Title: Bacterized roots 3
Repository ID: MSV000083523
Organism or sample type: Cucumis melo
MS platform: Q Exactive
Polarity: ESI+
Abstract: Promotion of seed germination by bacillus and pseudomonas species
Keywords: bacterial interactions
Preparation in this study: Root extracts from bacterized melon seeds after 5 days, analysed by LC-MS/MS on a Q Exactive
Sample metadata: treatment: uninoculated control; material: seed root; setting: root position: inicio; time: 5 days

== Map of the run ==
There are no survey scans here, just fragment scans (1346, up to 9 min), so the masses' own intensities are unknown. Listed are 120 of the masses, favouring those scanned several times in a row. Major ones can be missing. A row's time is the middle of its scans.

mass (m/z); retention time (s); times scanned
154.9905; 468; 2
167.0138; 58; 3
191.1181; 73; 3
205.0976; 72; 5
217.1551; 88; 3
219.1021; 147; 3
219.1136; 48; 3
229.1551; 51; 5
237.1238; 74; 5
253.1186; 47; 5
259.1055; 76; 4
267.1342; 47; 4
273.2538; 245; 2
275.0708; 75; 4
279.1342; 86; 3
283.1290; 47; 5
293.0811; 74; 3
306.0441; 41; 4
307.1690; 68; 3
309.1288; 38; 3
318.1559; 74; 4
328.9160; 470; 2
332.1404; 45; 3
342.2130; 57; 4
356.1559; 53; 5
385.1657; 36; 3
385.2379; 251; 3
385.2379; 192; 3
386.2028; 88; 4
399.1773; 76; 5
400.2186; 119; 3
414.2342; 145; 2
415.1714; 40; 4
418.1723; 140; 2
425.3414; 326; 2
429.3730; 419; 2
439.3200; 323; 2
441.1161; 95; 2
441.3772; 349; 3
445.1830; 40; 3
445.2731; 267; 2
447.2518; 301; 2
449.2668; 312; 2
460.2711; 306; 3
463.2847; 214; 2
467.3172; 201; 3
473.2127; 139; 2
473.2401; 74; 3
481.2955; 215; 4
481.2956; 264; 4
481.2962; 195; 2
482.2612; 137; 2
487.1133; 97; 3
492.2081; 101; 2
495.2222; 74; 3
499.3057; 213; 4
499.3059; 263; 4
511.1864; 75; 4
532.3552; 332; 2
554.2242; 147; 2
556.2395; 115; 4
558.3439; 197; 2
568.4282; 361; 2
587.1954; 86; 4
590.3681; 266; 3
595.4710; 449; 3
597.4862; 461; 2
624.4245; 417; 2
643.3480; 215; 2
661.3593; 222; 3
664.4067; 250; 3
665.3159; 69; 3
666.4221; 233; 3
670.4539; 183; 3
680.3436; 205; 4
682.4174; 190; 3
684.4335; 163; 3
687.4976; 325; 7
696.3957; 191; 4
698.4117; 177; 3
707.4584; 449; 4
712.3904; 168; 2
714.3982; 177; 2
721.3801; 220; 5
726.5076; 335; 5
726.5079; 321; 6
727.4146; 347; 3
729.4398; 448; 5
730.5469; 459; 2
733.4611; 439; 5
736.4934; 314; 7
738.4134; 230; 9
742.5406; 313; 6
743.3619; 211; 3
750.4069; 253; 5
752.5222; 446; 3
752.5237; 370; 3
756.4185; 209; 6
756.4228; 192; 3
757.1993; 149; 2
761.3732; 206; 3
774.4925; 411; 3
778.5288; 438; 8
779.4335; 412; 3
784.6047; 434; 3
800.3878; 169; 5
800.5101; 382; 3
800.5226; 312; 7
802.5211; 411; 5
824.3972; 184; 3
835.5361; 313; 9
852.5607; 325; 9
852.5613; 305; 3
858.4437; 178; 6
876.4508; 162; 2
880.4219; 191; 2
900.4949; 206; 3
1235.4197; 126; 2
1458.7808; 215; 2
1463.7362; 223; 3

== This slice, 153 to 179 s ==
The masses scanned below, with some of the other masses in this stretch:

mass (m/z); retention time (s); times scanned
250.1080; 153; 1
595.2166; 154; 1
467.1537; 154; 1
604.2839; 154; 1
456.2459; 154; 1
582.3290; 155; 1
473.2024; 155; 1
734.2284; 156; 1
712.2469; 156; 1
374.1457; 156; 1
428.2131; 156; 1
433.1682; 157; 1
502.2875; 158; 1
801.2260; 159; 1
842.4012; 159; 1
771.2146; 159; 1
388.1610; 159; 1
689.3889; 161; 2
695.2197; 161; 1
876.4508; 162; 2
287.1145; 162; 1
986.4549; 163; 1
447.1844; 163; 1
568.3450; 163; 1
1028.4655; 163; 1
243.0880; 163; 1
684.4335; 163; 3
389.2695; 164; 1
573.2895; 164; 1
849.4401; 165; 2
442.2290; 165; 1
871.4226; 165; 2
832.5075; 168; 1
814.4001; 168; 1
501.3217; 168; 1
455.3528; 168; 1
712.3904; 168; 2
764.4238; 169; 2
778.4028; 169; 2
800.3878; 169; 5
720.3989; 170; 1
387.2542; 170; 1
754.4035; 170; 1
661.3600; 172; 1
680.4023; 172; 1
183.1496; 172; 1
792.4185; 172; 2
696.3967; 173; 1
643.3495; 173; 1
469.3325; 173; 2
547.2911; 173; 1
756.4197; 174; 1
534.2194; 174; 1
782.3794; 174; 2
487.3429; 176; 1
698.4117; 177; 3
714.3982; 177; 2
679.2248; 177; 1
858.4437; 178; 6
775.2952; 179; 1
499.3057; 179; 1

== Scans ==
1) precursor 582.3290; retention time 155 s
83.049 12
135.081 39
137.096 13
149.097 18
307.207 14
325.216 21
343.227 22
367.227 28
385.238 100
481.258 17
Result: Tentatively CC(=O)C1C(O)CC2(C)C3CC=C4C(CC(OC5OC(CO)C(O)C(O)C5O)C(=O)C4(C)C)C3(C)C(=O)CC12C or a related isomer (C30H44O10, [M+NH4]+). Likely class: Steroids and steroid derivatives.
Possible structures for C30H44O10 [M+NH4]+ (probability):
- CC(=O)C1C(O)CC2(C)C3CC=C4C(CC(OC5OC(CO)C(O)C(O)C5O)C(=O)C4(C)C)C3(C)C(=O)CC12C 0.39
- other 0.61
Peak formulas, by exact mass:
- m/z 481.258 C29H37O6+
- m/z 385.238 C24H33O4+
- m/z 343.227 C22H31O3+
- m/z 325.216 C22H29O2+
- m/z 307.207 C22H27O+
- m/z 149.097 C10H13O+
- m/z 137.096 C9H13O+
- m/z 135.081 C9H11O+
- m/z 83.049 C5H7O+

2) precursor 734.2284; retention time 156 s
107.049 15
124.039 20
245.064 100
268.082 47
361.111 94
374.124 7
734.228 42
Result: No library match. Ranked ion formulas (unconfirmed): C32H41NNaO17+, score 0.79. The first would be C32H41NO17 as [M+Na]+. Under C32H41NNaO17+: assigned product ions: 374.124 C19H20NO7+, 361.111 C13H22NaO10+, 268.082 C12H14NO6+, 245.064 C8H14NaO7+, 124.039 C6H6NO2+, 107.049 C7H7O+.

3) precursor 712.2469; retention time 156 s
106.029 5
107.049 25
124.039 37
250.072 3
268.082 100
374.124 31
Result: Best ion formula, uncertain: C30H43NNaO17+. Another ion of the same compound would help confirm this.
Peak formulas, by exact mass:
- m/z 374.124 C19H20NO7+
- m/z 268.082 C12H14NO6+
- m/z 124.039 C6H6NO2+
- m/z 107.049 C7H7O+
- m/z 106.029 C6H4NO+

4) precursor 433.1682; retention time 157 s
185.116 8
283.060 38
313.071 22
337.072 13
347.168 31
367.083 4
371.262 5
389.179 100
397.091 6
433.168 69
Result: Best ion formula, uncertain: C17H30NaO11+.
Peak formulas, by exact mass:
- m/z 433.168 precursor
- m/z 389.179 C16H30NaO9+
- m/z 347.168 C14H28NaO8+
- m/z 185.116 C8H18NaO3+

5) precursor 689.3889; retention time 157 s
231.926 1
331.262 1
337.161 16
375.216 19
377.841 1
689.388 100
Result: Best ion formula, uncertain: C36H58NaO11+. Likely class: Steroids and steroid derivatives.
Peak formulas, by exact mass:
- m/z 689.388 precursor
- m/z 337.161 C16H26NaO6+
- m/z 331.262 C20H36NaO2+

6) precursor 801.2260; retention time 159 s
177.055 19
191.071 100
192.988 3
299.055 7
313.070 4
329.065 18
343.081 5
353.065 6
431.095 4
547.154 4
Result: Likely formula C38H40O19 ([M+H]+, ion C38H41O19+). Likely class: Flavonoids.
Peak formulas, by exact mass:
- m/z 353.065 C19H13O7+
- m/z 343.081 C18H15O7+
- m/z 329.065 C17H13O7+
- m/z 299.055 C16H11O6+
- m/z 191.071 C11H11O3+
- m/z 177.055 C10H9O3+

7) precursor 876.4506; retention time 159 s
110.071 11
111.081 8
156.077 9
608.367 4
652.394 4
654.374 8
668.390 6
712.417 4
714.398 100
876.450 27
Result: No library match. No confident formula. Losses from the precursor: C6H10O5 to 714.398. Small ions: 156.077 C6H10N3O2+, 111.081 C7H11O+, 110.071 C5H8N3+.

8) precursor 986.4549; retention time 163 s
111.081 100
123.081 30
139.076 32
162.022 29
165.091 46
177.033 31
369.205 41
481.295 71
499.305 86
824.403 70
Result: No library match. No confident formula. Losses from the precursor: C6H10O5 to 824.403. Small ions: 123.081 C8H11O+, 111.081 C7H11O+.

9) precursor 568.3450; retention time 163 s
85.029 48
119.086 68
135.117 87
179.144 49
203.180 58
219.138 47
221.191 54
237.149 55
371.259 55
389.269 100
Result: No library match. Ranked ion formulas (unconfirmed): C37H46NO4+, score 0.12. Small ions: 135.117 C10H15+, 119.086 C9H11+, 85.029 C4H5O2+.

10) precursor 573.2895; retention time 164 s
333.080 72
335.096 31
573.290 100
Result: Best ion formula, uncertain: C26H46NaO12+.
Peak formulas, by exact mass:
- m/z 573.290 precursor
- m/z 335.096 C11H20NaO10+
- m/z 333.080 C11H18NaO10+

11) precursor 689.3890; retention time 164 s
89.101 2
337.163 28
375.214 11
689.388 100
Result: The ion is C36H58NaO11+. Likely class: Steroids and steroid derivatives.
Peak formulas, by exact mass:
- m/z 689.388 precursor
- m/z 375.214 C20H32NaO5+
- m/z 337.163 C16H26NaO6+

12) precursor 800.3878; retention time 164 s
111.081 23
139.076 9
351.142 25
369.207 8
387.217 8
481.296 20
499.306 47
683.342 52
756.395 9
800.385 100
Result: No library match. No confident formula. Losses from the precursor: CO2 to 756.395. Small ions: 111.081 C7H11O+.

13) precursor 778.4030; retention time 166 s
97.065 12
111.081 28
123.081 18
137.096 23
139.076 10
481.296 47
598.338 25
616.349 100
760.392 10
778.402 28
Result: Best ion formula, uncertain: C40H60NO14+.
Peak formulas, by exact mass:
- m/z 778.402 precursor
- m/z 760.392 C40H58NO13+
- m/z 616.349 C34H50NO9+
- m/z 598.338 C34H48NO8+
- m/z 481.296 C30H41O5+
- m/z 139.076 C8H11O2+
- m/z 137.096 C9H13O+
- m/z 123.081 C8H11O+
- m/z 111.081 C7H11O+
- m/z 97.065 C6H9O+

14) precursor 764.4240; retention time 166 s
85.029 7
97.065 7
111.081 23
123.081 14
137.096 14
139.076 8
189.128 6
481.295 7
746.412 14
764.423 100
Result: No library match. No confident formula. Losses from the precursor: H2O to 746.412. Small ions: 137.096 C9H13O+, 123.081 C8H11O+, 111.081 C7H11O+, 97.065 C6H9O+, 85.029 C4H5O2+.

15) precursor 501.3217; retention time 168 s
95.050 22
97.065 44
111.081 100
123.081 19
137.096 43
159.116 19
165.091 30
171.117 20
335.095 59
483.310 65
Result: The ion is C30H45O6+. Likely class: Steroids and steroid derivatives.
Possible structures (probability):
- Cucurbitacin F, CC(C)(O)C=CC(=O)C(C)(O)C1C(O)CC2(C)C3CC=C4C(CC(O)C(O)C4(C)C)C3(C)C(=O)CC12C as [M+H-H2O]+ 0.47
- 11-Deoxocucurbitacin I, CC(C)(O)C=CC(=O)C(C)(O)C1C(O)CC2(C)C3CC=C4C(C=C(O)C(=O)C4(C)C)C3(C)CCC12C as [M+H]+ 0.12
- CC(C)(O)C=CC(=O)C(C)(O)C1C(O)CC2(C)C3CC=C4C(CCC(O)C4(C)C)C3(CO)C(=O)CC12C as [M+H-H2O]+ 0.09
- CC(C)C=CC(=O)C(C)(O)C1C(O)CC2(C)C3CC=C4C(CC(O)C(=O)C4(C)C)C3(C)C(=O)CC12C as [M+H]+ 0.06
- 2-deoxycucurbitacin D, CC(C)(O)C=CC(=O)C(C)(O)C1C(O)CC2(C)C3CC=C4C(CCC(=O)C4(C)C)C3(C)C(=O)CC12C as [M+H]+ 0.04
- other 0.22
Peak formulas, by exact mass:
- m/z 483.310 C30H43O5+
- m/z 171.117 C13H15+
- m/z 165.091 C10H13O2+
- m/z 159.116 C12H15+
- m/z 137.096 C9H13O+
- m/z 123.081 C8H11O+
- m/z 111.081 C7H11O+
- m/z 97.065 C6H9O+
- m/z 95.050 C6H7O+

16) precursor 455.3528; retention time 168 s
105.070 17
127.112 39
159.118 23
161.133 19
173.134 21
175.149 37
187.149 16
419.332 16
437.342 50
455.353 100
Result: The ion is C30H47O3+.
Peak formulas, by exact mass:
- m/z 455.353 precursor
- m/z 437.342 C30H45O2+
- m/z 419.332 C30H43O+
- m/z 187.149 C14H19+
- m/z 175.149 C13H19+
- m/z 173.134 C13H17+
- m/z 161.133 C12H17+
- m/z 127.112 C8H15O+
- m/z 105.070 C8H9+

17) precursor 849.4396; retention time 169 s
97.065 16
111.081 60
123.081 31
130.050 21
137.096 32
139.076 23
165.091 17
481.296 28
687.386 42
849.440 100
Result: Best ion formula, uncertain: C43H65N2O15+. Another ion of the same compound would help confirm this.
Peak formulas, by exact mass:
- m/z 849.440 precursor
- m/z 687.386 C37H55N2O10+
- m/z 481.296 C30H41O5+
- m/z 165.091 C10H13O2+
- m/z 139.076 C8H11O2+
- m/z 137.096 C9H13O+
- m/z 130.050 C5H8NO3+
- m/z 123.081 C8H11O+
- m/z 111.081 C7H11O+
- m/z 97.065 C6H9O+

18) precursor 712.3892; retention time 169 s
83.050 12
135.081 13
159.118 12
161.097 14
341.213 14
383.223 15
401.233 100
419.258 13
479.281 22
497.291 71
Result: Likely formula C36H54O13 ([M+NH4]+, ion C36H58NO13+). Likely class: Steroids and steroid derivatives.
Peak formulas, by exact mass:
- m/z 401.233 C24H33O5+
- m/z 383.223 C24H31O4+
- m/z 341.213 C22H29O3+
- m/z 161.097 C11H13O+
- m/z 159.118 C12H15+
- m/z 135.081 C9H11O+
- m/z 83.050 C5H7O+

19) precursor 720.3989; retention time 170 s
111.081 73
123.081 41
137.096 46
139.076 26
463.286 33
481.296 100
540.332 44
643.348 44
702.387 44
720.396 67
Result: Best ion formula, uncertain: C38H58NO12+. Likely class: Steroids and steroid derivatives.
Peak formulas, by exact mass:
- m/z 720.396 precursor
- m/z 702.387 C38H56NO11+
- m/z 643.348 C36H51O10+
- m/z 540.332 C32H46NO6+
- m/z 481.296 C30H41O5+
- m/z 463.286 C30H39O4+
- m/z 139.076 C8H11O2+
- m/z 137.096 C9H13O+
- m/z 123.081 C8H11O+
- m/z 111.081 C7H11O+

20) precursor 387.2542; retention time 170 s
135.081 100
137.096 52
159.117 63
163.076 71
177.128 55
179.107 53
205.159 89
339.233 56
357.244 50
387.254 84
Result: The ion is C24H35O4+.
Peak formulas, by exact mass:
- m/z 387.254 precursor
- m/z 357.244 C23H33O3+
- m/z 339.233 C23H31O2+
- m/z 205.159 C14H21O+
- m/z 179.107 C11H15O2+
- m/z 177.128 C12H17O+
- m/z 163.076 C10H11O2+
- m/z 159.117 C12H15+
- m/z 137.096 C9H13O+
- m/z 135.081 C9H11O+

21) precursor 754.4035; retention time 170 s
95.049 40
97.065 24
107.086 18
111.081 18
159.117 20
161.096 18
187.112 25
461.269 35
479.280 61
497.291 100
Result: Level 3: related to the [M+NH4]+ ion of Cucurbitacin B 2-O-beta-D-glucoside, CC(=O)OC(C)(C)C=CC(=O)C(C)(O)C1C(O)CC2(C)C3CC=C4C(CC(OC5OC(CO)C(O)C(O)C5O)C(=O)C4(C)C)C3(C)C(=O)CC12C, with +O (+15.9949 Da). Ion C38H60NO14+, neutral C38H56O14. The scaffold is a hypothesis.
Peak formulas, by exact mass:
- m/z 497.291 C30H41O6+
- m/z 187.112 C13H15O+
- m/z 161.096 C11H13O+
- m/z 159.117 C12H15+
- m/z 111.081 C7H11O+
- m/z 107.086 C8H11+
- m/z 97.065 C6H9O+
- m/z 95.049 C6H7O+

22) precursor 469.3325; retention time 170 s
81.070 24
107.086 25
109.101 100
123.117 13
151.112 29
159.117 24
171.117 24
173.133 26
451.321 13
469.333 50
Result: The ion is C30H45O4+. Likely class: Prenol lipids.
Peak formulas, by exact mass:
- m/z 469.333 precursor
- m/z 451.321 C30H43O3+
- m/z 173.133 C13H17+
- m/z 171.117 C13H15+
- m/z 159.117 C12H15+
- m/z 151.112 C10H15O+
- m/z 123.117 C9H15+
- m/z 109.101 C8H13+
- m/z 107.086 C8H11+
- m/z 81.070 C6H9+

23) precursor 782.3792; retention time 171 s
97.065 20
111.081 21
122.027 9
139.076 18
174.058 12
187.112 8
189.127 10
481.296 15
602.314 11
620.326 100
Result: Likely formula C39H59NO13S ([M+H]+, ion C39H60NO13S+). Likely class: Steroids and steroid derivatives.
Peak formulas, by exact mass:
- m/z 620.326 C33H50NO8S+
- m/z 602.314 C33H48NO7S+
- m/z 481.296 C30H41O5+
- m/z 189.127 C13H17O+
- m/z 187.112 C13H15O+
- m/z 174.058 C7H12NO2S+
- m/z 139.076 C8H11O2+
- m/z 122.027 C3H8NO2S+
- m/z 111.081 C7H11O+
- m/z 97.065 C6H9O+

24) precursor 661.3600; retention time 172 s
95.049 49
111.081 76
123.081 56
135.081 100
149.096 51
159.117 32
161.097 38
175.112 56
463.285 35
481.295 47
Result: The ion is C36H53O11+. Likely class: Steroids and steroid derivatives.
Peak formulas, by exact mass:
- m/z 481.295 C30H41O5+
- m/z 463.285 C30H39O4+
- m/z 175.112 C12H15O+
- m/z 161.097 C11H13O+
- m/z 159.117 C12H15+
- m/z 149.096 C10H13O+
- m/z 135.081 C9H11O+
- m/z 123.081 C8H11O+
- m/z 111.081 C7H11O+
- m/z 95.049 C6H7O+

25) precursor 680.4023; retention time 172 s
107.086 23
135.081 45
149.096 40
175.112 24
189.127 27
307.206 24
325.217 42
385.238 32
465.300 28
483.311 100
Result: Likely formula C36H54O11 ([M+NH4]+, ion C36H58NO11+). Likely class: Steroids and steroid derivatives.
Peak formulas, by exact mass:
- m/z 483.311 C30H43O5+
- m/z 385.238 C24H33O4+
- m/z 325.217 C22H29O2+
- m/z 307.206 C22H27O+
- m/z 189.127 C13H17O+
- m/z 175.112 C12H15O+
- m/z 149.096 C10H13O+
- m/z 135.081 C9H11O+
- m/z 107.086 C8H11+

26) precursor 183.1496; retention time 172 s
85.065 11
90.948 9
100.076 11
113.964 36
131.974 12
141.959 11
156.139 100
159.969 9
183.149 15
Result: Likely formula C10H18N2O ([M+H]+, ion C10H19N2O+). This scan alone may not settle the call.
Peak formulas, by exact mass:
- m/z 183.149 precursor
- m/z 156.139 C9H18NO+
- m/z 100.076 C5H10NO+
- m/z 85.065 C5H9O+

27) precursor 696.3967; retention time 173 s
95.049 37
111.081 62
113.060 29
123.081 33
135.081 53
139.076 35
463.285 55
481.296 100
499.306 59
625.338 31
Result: Likely formula C36H54O12 ([M+NH4]+, ion C36H58NO12+). Likely class: Steroids and steroid derivatives.
Possible structures for C36H54O12 [M+NH4]+ (probability):
- arvenin III, CC(C)(O)C=CC(=O)C(C)(O)C1C(O)CC2(C)C3CC=C4C(CC(OC5OC(CO)C(O)C(O)C5O)C(=O)C4(C)C)C3(C)C(=O)CC12C 0.12
- other 0.88
Peak formulas, by exact mass:
- m/z 625.338 C36H49O9+
- m/z 499.306 C30H43O6+
- m/z 139.076 C8H11O2+
- m/z 135.081 C9H11O+
- m/z 123.081 C8H11O+
- m/z 113.060 C6H9O2+
- m/z 111.081 C7H11O+
- m/z 95.049 C6H7O+

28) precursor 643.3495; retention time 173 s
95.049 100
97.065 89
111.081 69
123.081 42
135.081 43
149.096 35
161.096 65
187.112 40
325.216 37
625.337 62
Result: Appears at about the same time as scan 27, and together they fit one molecule, C36H54O12, as [M+NH4]+ there and [M+H-2H2O]+ here. That would make the ion C36H51O10+.
Peak formulas, by exact mass:
- m/z 625.337 C36H49O9+
- m/z 325.216 C22H29O2+
- m/z 187.112 C13H15O+
- m/z 161.096 C11H13O+
- m/z 149.096 C10H13O+
- m/z 135.081 C9H11O+
- m/z 123.081 C8H11O+
- m/z 111.081 C7H11O+
- m/z 97.065 C6H9O+
- m/z 95.049 C6H7O+

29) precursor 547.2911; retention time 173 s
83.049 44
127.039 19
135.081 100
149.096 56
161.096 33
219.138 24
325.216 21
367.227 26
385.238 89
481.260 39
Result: The ion is C30H43O9+. Likely class: Steroids and steroid derivatives.
Peak formulas, by exact mass:
- m/z 481.260 C29H37O6+
- m/z 385.238 C24H33O4+
- m/z 367.227 C24H31O3+
- m/z 325.216 C22H29O2+
- m/z 219.138 C14H19O2+
- m/z 161.096 C11H13O+
- m/z 149.096 C10H13O+
- m/z 135.081 C9H11O+
- m/z 127.039 C6H7O3+
- m/z 83.049 C5H7O+

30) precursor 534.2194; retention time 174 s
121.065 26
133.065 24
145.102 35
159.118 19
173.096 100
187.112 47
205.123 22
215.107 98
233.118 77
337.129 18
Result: The ion is C23H36NO13+.
Peak formulas, by exact mass:
- m/z 337.129 C17H21O7+
- m/z 233.118 C14H17O3+
- m/z 215.107 C14H15O2+
- m/z 205.123 C13H17O2+
- m/z 187.112 C13H15O+
- m/z 173.096 C12H13O+
- m/z 159.118 C12H15+
- m/z 145.102 C11H13+
- m/z 133.065 C9H9O+
- m/z 121.065 C8H9O+

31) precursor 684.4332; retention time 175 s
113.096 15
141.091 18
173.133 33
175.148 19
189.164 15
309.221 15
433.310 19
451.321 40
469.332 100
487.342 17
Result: Likely formula C36H58O11 ([M+NH4]+, ion C36H62NO11+).
Peak formulas, by exact mass:
- m/z 487.342 C30H47O5+
- m/z 309.221 C22H29O+
- m/z 189.164 C14H21+
- m/z 175.148 C13H19+
- m/z 173.133 C13H17+
- m/z 141.091 C8H13O2+
- m/z 113.096 C7H13O+

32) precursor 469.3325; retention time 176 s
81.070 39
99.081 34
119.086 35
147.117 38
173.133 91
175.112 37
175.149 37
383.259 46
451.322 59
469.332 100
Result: The ion is C30H45O4+.
Peak formulas, by exact mass:
- m/z 469.332 precursor
- m/z 451.322 C30H43O3+
- m/z 383.259 C25H35O3+
- m/z 175.149 C13H19+
- m/z 175.112 C12H15O+
- m/z 173.133 C13H17+
- m/z 147.117 C11H15+
- m/z 119.086 C9H11+
- m/z 99.081 C6H11O+
- m/z 81.070 C6H9+

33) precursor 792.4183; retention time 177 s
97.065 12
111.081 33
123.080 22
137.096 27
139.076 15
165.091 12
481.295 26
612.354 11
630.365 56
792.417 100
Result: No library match. No confident formula. Losses from the precursor: C6H10O5 to 630.365, C6H12O6 to 612.354. Small ions: 137.096 C9H13O+, 123.080 C8H11O+, 111.081 C7H11O+, 97.065 C6H9O+.

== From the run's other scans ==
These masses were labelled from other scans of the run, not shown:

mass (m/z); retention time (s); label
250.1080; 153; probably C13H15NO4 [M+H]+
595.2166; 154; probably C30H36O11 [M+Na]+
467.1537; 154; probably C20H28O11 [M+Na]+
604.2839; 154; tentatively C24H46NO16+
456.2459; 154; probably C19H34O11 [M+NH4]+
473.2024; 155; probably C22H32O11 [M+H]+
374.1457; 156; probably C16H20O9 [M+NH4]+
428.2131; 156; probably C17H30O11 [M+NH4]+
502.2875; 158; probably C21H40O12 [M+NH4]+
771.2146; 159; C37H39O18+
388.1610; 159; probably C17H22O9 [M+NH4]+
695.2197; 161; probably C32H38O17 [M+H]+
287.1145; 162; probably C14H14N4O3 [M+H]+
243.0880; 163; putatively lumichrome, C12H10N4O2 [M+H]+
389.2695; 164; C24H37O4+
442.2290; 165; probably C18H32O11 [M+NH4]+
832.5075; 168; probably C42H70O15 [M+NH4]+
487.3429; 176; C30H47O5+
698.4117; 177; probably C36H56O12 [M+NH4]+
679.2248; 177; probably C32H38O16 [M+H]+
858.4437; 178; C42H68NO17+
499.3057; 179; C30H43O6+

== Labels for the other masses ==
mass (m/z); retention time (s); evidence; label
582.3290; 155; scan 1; tentatively CC(=O)C1C(O)CC2(C)C3CC=C4C(CC(OC5OC(CO)C(O)C(O)C5O)C(=O)C4(C)C)C3(C)C(=O)CC12C or an isomer, C30H44O10 [M+NH4]+
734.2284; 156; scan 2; unknown
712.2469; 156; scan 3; tentatively C30H43NNaO17+
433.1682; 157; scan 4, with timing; probably [M+Na]+ of the molecule that gives 428.2131 (C17H30O11)
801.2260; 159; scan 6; probably C38H40O19 [M+H]+
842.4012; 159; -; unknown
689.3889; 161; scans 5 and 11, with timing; probably [M+Na]+ of the molecule that gives 684.4335 (C36H58O11)
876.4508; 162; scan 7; unknown
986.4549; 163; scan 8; unknown
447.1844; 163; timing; probably [M+Na]+ of the molecule that gives 442.2290 (C18H32O11)
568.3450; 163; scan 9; unknown
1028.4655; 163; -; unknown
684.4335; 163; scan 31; probably C36H58O11 [M+NH4]+
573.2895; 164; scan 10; tentatively C26H46NaO12+
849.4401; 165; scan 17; tentatively C43H65N2O15+
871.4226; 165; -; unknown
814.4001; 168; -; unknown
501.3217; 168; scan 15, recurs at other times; C30H45O6+ (perhaps background, or a peak's tail)
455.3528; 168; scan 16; C30H47O3+
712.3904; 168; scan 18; probably C36H54O13 [M+NH4]+
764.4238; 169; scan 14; unknown
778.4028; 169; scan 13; tentatively C40H60NO14+
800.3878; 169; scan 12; unknown
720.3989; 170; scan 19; tentatively C38H58NO12+
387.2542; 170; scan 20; C24H35O4+
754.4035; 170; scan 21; probably C38H56O14 [M+NH4]+
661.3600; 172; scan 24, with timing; probably [M+H-H2O]+ of the molecule that gives 696.3967 (C36H54O12)
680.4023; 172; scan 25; probably C36H54O11 [M+NH4]+
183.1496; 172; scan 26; probably C10H18N2O [M+H]+
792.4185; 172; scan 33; unknown
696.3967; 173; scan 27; probably C36H54O12 [M+NH4]+
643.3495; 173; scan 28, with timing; probably [M+H-2H2O]+ of the molecule that gives 696.3967 (C36H54O12)
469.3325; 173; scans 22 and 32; C30H45O4+
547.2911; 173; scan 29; C30H43O9+
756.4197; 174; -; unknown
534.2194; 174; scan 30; C23H36NO13+
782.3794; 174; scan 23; probably C39H59NO13S [M+H]+
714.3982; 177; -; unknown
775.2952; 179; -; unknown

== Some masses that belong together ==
- At 156 s, 2 masses probably come from one molecule, C17H30O11: 428.2131 [M+NH4]+ and 433.1682 [M+Na]+.
- At 163 s, 2 masses probably come from one molecule, C36H58O11: 684.4335 [M+NH4]+ and 689.3889 [M+Na]+.
- At 165 s, 2 masses probably come from one molecule, C18H32O11: 442.2290 [M+NH4]+ and 447.1844 [M+Na]+.
- At 173 s, 3 masses probably come from one molecule, C36H54O12: 696.3967 [M+NH4]+, 661.3600 [M+H-H2O]+ and 643.3495 [M+H-2H2O]+.